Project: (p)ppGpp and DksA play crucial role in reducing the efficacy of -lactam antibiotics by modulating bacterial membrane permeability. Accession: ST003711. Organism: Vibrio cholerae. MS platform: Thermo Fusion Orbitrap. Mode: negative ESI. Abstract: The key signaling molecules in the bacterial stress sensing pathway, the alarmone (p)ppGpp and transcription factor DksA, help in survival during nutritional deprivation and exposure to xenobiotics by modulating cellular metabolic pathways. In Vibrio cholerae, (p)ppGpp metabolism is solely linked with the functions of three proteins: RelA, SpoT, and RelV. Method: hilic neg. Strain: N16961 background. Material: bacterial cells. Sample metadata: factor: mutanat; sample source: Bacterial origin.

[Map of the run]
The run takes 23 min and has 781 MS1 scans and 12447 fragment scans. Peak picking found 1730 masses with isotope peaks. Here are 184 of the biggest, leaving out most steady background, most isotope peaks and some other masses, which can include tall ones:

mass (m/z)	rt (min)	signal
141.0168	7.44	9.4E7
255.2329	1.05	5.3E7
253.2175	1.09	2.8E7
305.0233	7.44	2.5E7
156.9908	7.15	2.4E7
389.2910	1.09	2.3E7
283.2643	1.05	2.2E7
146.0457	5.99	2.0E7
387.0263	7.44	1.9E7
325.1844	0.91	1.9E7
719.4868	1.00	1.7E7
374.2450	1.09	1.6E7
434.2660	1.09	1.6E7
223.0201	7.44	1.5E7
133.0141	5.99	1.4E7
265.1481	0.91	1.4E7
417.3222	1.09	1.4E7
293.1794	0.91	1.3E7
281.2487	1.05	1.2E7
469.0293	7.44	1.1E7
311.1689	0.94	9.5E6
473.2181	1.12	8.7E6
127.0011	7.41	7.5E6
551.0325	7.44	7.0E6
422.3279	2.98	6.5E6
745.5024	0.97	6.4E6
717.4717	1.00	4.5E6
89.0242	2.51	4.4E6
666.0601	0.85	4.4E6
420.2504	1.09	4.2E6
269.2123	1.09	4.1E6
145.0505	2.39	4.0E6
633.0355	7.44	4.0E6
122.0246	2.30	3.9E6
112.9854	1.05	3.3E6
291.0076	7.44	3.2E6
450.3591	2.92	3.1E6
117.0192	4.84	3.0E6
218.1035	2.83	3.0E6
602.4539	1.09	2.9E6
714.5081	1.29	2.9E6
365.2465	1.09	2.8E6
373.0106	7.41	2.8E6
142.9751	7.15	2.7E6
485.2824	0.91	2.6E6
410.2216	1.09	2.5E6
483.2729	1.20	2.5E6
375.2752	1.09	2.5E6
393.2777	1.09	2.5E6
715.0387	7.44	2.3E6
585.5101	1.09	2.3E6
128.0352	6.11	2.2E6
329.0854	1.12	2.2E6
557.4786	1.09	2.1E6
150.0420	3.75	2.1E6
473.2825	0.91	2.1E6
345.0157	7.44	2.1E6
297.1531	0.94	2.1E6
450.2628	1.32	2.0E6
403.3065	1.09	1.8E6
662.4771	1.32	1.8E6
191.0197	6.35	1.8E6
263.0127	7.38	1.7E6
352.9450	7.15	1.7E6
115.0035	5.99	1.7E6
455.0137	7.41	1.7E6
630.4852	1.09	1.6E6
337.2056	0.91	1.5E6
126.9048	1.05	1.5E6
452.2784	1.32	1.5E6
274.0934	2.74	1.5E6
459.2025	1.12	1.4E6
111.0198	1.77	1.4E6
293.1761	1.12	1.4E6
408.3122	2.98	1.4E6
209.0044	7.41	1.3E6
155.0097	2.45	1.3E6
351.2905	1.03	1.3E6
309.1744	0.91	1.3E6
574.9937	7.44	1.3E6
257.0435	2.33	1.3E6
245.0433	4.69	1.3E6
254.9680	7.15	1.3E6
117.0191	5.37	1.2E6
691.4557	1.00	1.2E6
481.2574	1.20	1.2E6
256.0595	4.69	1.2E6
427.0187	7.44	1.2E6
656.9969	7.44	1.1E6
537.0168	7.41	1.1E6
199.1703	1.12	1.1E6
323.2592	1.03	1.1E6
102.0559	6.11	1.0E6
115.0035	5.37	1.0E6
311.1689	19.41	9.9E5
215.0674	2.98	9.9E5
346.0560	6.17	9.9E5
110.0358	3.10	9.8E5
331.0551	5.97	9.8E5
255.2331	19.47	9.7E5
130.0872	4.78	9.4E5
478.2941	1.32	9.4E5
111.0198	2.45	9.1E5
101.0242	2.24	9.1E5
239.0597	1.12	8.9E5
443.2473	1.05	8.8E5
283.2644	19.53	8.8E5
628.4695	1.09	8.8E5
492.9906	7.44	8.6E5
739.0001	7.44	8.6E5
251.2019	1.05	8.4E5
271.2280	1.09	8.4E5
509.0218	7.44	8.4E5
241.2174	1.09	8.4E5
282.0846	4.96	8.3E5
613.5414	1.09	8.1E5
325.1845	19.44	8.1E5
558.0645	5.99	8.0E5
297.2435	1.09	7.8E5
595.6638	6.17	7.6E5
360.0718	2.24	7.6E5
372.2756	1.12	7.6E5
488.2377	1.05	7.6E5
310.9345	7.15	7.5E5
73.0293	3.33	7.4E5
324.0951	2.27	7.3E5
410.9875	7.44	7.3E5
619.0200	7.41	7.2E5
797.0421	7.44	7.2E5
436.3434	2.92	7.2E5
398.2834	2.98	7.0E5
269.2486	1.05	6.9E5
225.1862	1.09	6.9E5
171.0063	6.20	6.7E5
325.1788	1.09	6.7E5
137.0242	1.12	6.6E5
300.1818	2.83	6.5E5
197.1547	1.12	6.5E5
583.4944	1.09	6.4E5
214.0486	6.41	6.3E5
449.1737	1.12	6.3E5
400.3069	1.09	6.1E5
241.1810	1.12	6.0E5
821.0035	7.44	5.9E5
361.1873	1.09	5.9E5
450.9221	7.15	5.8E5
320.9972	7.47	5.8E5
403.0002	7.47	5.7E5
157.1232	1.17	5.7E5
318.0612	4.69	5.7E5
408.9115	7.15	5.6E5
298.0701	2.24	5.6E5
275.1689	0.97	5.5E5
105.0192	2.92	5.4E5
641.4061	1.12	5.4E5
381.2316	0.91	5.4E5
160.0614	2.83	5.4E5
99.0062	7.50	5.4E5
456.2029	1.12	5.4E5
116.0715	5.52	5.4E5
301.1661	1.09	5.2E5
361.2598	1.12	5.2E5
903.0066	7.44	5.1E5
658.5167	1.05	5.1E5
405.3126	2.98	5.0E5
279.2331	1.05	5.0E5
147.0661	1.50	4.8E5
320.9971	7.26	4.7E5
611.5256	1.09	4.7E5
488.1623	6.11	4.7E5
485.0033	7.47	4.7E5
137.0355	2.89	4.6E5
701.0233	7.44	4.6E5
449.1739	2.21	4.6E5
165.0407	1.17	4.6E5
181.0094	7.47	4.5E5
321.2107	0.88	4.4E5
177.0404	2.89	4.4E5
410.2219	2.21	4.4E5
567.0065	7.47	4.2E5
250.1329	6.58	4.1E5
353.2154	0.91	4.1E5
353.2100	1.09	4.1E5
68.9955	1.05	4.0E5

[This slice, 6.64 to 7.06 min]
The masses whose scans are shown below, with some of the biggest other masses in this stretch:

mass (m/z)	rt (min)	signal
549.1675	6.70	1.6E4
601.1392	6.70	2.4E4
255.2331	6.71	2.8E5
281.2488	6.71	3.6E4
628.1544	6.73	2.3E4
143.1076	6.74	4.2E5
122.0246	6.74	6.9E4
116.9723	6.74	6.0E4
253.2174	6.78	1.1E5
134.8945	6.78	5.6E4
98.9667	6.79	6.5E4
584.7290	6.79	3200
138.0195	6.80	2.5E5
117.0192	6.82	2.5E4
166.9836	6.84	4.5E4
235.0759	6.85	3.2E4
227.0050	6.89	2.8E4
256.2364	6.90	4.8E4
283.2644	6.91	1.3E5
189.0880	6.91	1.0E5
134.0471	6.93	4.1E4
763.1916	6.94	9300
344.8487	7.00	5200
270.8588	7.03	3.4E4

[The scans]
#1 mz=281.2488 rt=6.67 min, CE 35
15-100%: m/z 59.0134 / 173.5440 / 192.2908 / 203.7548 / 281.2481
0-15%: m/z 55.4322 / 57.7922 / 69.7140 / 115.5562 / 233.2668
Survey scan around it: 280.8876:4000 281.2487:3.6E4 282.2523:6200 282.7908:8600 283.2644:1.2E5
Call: Ion formula probably C18H33O2-. A better scan would help confirm this. Some main peaks are unassigned, so the spectrum may be mixed.

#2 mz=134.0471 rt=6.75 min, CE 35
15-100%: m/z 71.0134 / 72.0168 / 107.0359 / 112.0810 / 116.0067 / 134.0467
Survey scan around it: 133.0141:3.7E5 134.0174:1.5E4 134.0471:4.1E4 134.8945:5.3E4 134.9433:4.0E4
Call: Ion formula C5H4N5-; adduct and structure open.

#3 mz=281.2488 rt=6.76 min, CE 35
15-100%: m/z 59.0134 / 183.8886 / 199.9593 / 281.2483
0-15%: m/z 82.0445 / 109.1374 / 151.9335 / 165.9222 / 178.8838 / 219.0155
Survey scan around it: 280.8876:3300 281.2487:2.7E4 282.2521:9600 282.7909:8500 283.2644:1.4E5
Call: Ion formula probably C18H33O2-. A better scan would help confirm this.

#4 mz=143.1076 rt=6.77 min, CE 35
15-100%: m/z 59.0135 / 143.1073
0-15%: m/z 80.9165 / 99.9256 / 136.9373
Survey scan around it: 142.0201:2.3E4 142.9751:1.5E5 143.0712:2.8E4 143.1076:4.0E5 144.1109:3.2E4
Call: C8H15O2-; most likely C8H16O2 as [M-H]-. No structure assigned. Estimated probability 0.79.
Peak assignments: 59.0135 C2H3O2- (C6H12 lost) | 143.1073 C8H15O2- precursor
Ranked candidates for C8H16O2 [M-H]-: Hexyl acetate, CCCCCCOC(C)=O (9%) | octanoate, CCCCCCCC(=O)O (9%) | something else (82%)

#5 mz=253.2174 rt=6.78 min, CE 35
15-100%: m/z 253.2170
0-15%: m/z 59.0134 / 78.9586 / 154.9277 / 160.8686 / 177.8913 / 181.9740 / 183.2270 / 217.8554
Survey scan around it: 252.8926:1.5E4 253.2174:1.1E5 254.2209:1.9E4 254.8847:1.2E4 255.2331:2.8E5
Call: Ion formula probably C16H29O2-.

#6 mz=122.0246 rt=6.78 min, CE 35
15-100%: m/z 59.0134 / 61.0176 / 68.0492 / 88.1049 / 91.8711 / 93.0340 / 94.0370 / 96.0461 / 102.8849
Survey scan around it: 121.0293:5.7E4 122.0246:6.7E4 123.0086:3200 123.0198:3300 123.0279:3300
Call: Ion formula C6H4NO2-; adduct and structure open. A better scan would help confirm this.

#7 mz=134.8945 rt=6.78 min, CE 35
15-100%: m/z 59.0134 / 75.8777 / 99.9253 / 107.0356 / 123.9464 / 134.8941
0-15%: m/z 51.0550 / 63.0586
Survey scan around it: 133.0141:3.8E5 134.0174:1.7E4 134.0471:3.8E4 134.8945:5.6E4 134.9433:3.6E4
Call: Likely inorganic or metal-containing ion. A better scan would help confirm this. Estimated probability 0.78. The spectrum may be mixed.

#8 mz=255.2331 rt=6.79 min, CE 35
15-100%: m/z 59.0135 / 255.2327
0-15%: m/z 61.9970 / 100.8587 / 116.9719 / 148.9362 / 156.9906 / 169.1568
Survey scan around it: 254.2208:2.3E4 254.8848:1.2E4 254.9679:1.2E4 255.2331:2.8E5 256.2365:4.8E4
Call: C16H31O2-; most likely C16H32O2 as [M-H]-. No structure assigned. Estimated probability 0.79.
Peak assignments: 59.0135 C2H3O2- | 255.2327 C16H31O2- precursor
Ranked candidates for C16H32O2 [M-H]-: Palmitic acid, CCCCCCCCCCCCCCCC(=O)O (35%) | Tetradecyl acetate, CCCCCCCCCCCCCCOC(C)=O (11%) | something else (54%)

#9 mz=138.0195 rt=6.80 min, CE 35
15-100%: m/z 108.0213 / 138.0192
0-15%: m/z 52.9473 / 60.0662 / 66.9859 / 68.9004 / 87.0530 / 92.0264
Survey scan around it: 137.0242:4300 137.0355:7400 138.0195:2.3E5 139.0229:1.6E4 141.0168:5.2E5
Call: Tentatively 4-Nitrophenol, O=[N+]([O-])c1ccc(O)cc1 (C6H5NO3, [M-H]-).

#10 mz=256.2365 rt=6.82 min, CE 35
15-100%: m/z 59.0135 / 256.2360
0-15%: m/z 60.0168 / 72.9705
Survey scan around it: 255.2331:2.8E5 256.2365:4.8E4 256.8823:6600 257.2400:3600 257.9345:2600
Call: C16H31O2-; most likely C16H32O2 as [M-H]-. No structure assigned. What was isolated is the M+1 isotope of that ion. Estimated probability 0.74.

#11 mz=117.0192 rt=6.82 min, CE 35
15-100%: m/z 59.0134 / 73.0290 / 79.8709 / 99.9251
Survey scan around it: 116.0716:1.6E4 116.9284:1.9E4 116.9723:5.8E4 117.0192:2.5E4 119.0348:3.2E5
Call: Ion formula C4H5O4-; adduct and structure open. Estimated probability 1.00.
Peak assignments: 59.0134 C2H3O2- (C2H2O2 lost) | 73.0290 C3H5O2- (CO2 lost)

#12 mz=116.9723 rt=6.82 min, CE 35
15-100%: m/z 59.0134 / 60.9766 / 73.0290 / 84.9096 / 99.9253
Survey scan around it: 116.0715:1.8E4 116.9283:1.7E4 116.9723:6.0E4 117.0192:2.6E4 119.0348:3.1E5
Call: Unknown.

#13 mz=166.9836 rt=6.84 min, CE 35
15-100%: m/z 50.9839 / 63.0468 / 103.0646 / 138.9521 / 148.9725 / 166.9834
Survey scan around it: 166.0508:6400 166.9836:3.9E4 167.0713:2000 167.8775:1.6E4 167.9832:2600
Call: Likely inorganic or metal-containing ion. Estimated probability 0.65.

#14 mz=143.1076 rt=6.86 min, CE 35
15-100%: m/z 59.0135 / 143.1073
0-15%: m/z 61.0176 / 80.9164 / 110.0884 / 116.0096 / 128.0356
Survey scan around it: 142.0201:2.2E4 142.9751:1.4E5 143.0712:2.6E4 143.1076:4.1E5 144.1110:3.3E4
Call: C8H15O2-; most likely C8H16O2 as [M-H]-. No structure assigned. Estimated probability 0.85.
Peak assignments: 59.0135 C2H3O2- (C6H12 lost) | 143.1073 C8H15O2- precursor
Ranked candidates for C8H16O2 [M-H]-: octanoate, CCCCCCCC(=O)O (27%) | Hexyl acetate, CCCCCCOC(C)=O (6%) | something else (67%)

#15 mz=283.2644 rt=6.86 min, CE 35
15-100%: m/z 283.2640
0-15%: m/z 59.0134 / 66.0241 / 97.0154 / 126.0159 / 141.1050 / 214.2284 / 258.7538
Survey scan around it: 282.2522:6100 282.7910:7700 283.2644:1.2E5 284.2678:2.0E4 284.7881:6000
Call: Ion formula C18H35O2-; adduct and structure open.

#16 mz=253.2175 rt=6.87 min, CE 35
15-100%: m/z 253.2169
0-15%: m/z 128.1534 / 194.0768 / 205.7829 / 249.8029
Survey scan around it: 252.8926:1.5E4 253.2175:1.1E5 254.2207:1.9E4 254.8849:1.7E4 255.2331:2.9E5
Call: Ion formula probably C16H29O2-.

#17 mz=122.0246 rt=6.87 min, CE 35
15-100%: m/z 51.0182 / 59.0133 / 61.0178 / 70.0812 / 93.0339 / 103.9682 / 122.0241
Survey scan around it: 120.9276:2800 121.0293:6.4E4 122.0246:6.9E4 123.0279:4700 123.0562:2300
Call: Ion formula C6H4NO2-; adduct and structure open. A better scan would help confirm this.

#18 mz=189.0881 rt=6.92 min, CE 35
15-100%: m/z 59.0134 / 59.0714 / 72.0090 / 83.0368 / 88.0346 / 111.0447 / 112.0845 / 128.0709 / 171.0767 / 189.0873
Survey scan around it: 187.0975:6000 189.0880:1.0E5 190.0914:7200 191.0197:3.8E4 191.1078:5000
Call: C7H13N2O4-; most likely C7H14N2O4 as [M-H]-. No structure assigned. Estimated probability 0.96. Likely class: Carboxylic acids and derivatives.
Peak assignments: 59.0134 C2H3O2- | 72.0090 C2H2NO2- | 111.0447 C6H7O2- (CH6N2O2 lost) | 128.0709 C6H10NO2- (CH3NO2 lost) | 171.0767 C7H11N2O3- (H2O lost) | 189.0873 C7H13N2O4- precursor
Ranked candidates for C7H14N2O4 [M-H]-: 2,6-diaminopimelic acid, NC(CCCC(N)C(=O)O)C(=O)O (42%) | 2,5-diamino-3-methylhexanedioic acid, CC(CC(N)C(=O)O)C(N)C(=O)O (19%) | 2,5-diaminoheptanedioic acid, NC(CCC(N)C(=O)O)CC(=O)O (7%) | 2,4-diaminoheptanedioic acid, NC(CCC(=O)O)CC(N)C(=O)O (3%) | something else (29%)

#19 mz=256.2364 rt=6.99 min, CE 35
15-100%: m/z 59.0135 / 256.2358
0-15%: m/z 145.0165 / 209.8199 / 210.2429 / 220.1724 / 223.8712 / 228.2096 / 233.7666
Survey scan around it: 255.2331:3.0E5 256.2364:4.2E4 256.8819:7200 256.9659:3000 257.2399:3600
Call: C16H31O2-; most likely C16H32O2 as [M-H]-. No structure assigned. What was isolated is the M+1 isotope of that ion. Estimated probability 0.74.

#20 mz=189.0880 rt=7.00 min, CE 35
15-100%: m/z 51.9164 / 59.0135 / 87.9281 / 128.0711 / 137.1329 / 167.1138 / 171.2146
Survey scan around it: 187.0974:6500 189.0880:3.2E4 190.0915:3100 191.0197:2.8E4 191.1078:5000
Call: Ion formula probably C7H13N2O4-. Some main peaks are unassigned, so the spectrum may be mixed.

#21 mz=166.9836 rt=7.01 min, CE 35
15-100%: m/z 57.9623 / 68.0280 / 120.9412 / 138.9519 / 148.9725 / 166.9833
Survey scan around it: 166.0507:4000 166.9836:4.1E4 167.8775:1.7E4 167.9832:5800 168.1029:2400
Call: Likely inorganic or metal-containing ion. Estimated probability 0.65.

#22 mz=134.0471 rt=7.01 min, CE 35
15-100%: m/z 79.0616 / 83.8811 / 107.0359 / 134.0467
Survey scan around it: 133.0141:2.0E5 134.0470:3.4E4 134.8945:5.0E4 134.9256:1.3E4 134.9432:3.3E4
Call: Ion formula probably C5H4N5-.

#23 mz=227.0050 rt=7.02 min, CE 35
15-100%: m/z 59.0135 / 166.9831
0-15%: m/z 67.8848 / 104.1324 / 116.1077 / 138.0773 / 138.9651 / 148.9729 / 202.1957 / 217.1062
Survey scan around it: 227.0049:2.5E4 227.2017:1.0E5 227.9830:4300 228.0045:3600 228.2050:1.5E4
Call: Candidate ion formulas, none certain: C6H11O5S2- 0.17. The spectrum may be mixed.

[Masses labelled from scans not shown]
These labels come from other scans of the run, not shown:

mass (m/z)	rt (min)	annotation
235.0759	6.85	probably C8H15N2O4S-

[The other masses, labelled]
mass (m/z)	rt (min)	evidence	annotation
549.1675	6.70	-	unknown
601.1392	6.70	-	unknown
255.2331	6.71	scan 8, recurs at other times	probably C16H32O2 [M-H]- (perhaps background, or a peak's tail)
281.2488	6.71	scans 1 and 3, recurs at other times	tentatively C18H33O2- (the spectrum may be mixed) (perhaps background, or a peak's tail)
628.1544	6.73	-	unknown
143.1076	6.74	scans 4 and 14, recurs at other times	probably C8H16O2 [M-H]- (perhaps background, or a peak's tail)
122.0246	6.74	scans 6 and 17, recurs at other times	probably C6H4NO2- (perhaps background, or a peak's tail)
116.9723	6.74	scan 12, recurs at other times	unknown (perhaps background, or a peak's tail)
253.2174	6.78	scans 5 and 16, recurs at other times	tentatively C16H29O2- (perhaps background, or a peak's tail)
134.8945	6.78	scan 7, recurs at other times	probably an inorganic or metal-containing ion (perhaps background, or a peak's tail)
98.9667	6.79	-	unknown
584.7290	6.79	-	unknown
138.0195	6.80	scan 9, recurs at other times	tentatively 4-Nitrophenol, C6H5NO3 [M-H]-, usually a lab contaminant (perhaps background, or a peak's tail)
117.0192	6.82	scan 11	C4H5O4-
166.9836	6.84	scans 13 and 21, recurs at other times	probably an inorganic or metal-containing ion (perhaps background, or a peak's tail)
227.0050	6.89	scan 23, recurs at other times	unknown (perhaps background, or a peak's tail)
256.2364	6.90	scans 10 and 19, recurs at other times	perhaps an isotope peak of C16H31O2- (perhaps background, or a peak's tail)
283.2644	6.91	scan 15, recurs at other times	probably C18H35O2- (perhaps background, or a peak's tail)
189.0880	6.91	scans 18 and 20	probably C7H14N2O4 [M-H]-
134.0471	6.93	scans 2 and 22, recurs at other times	probably C5H4N5- (perhaps background, or a peak's tail)
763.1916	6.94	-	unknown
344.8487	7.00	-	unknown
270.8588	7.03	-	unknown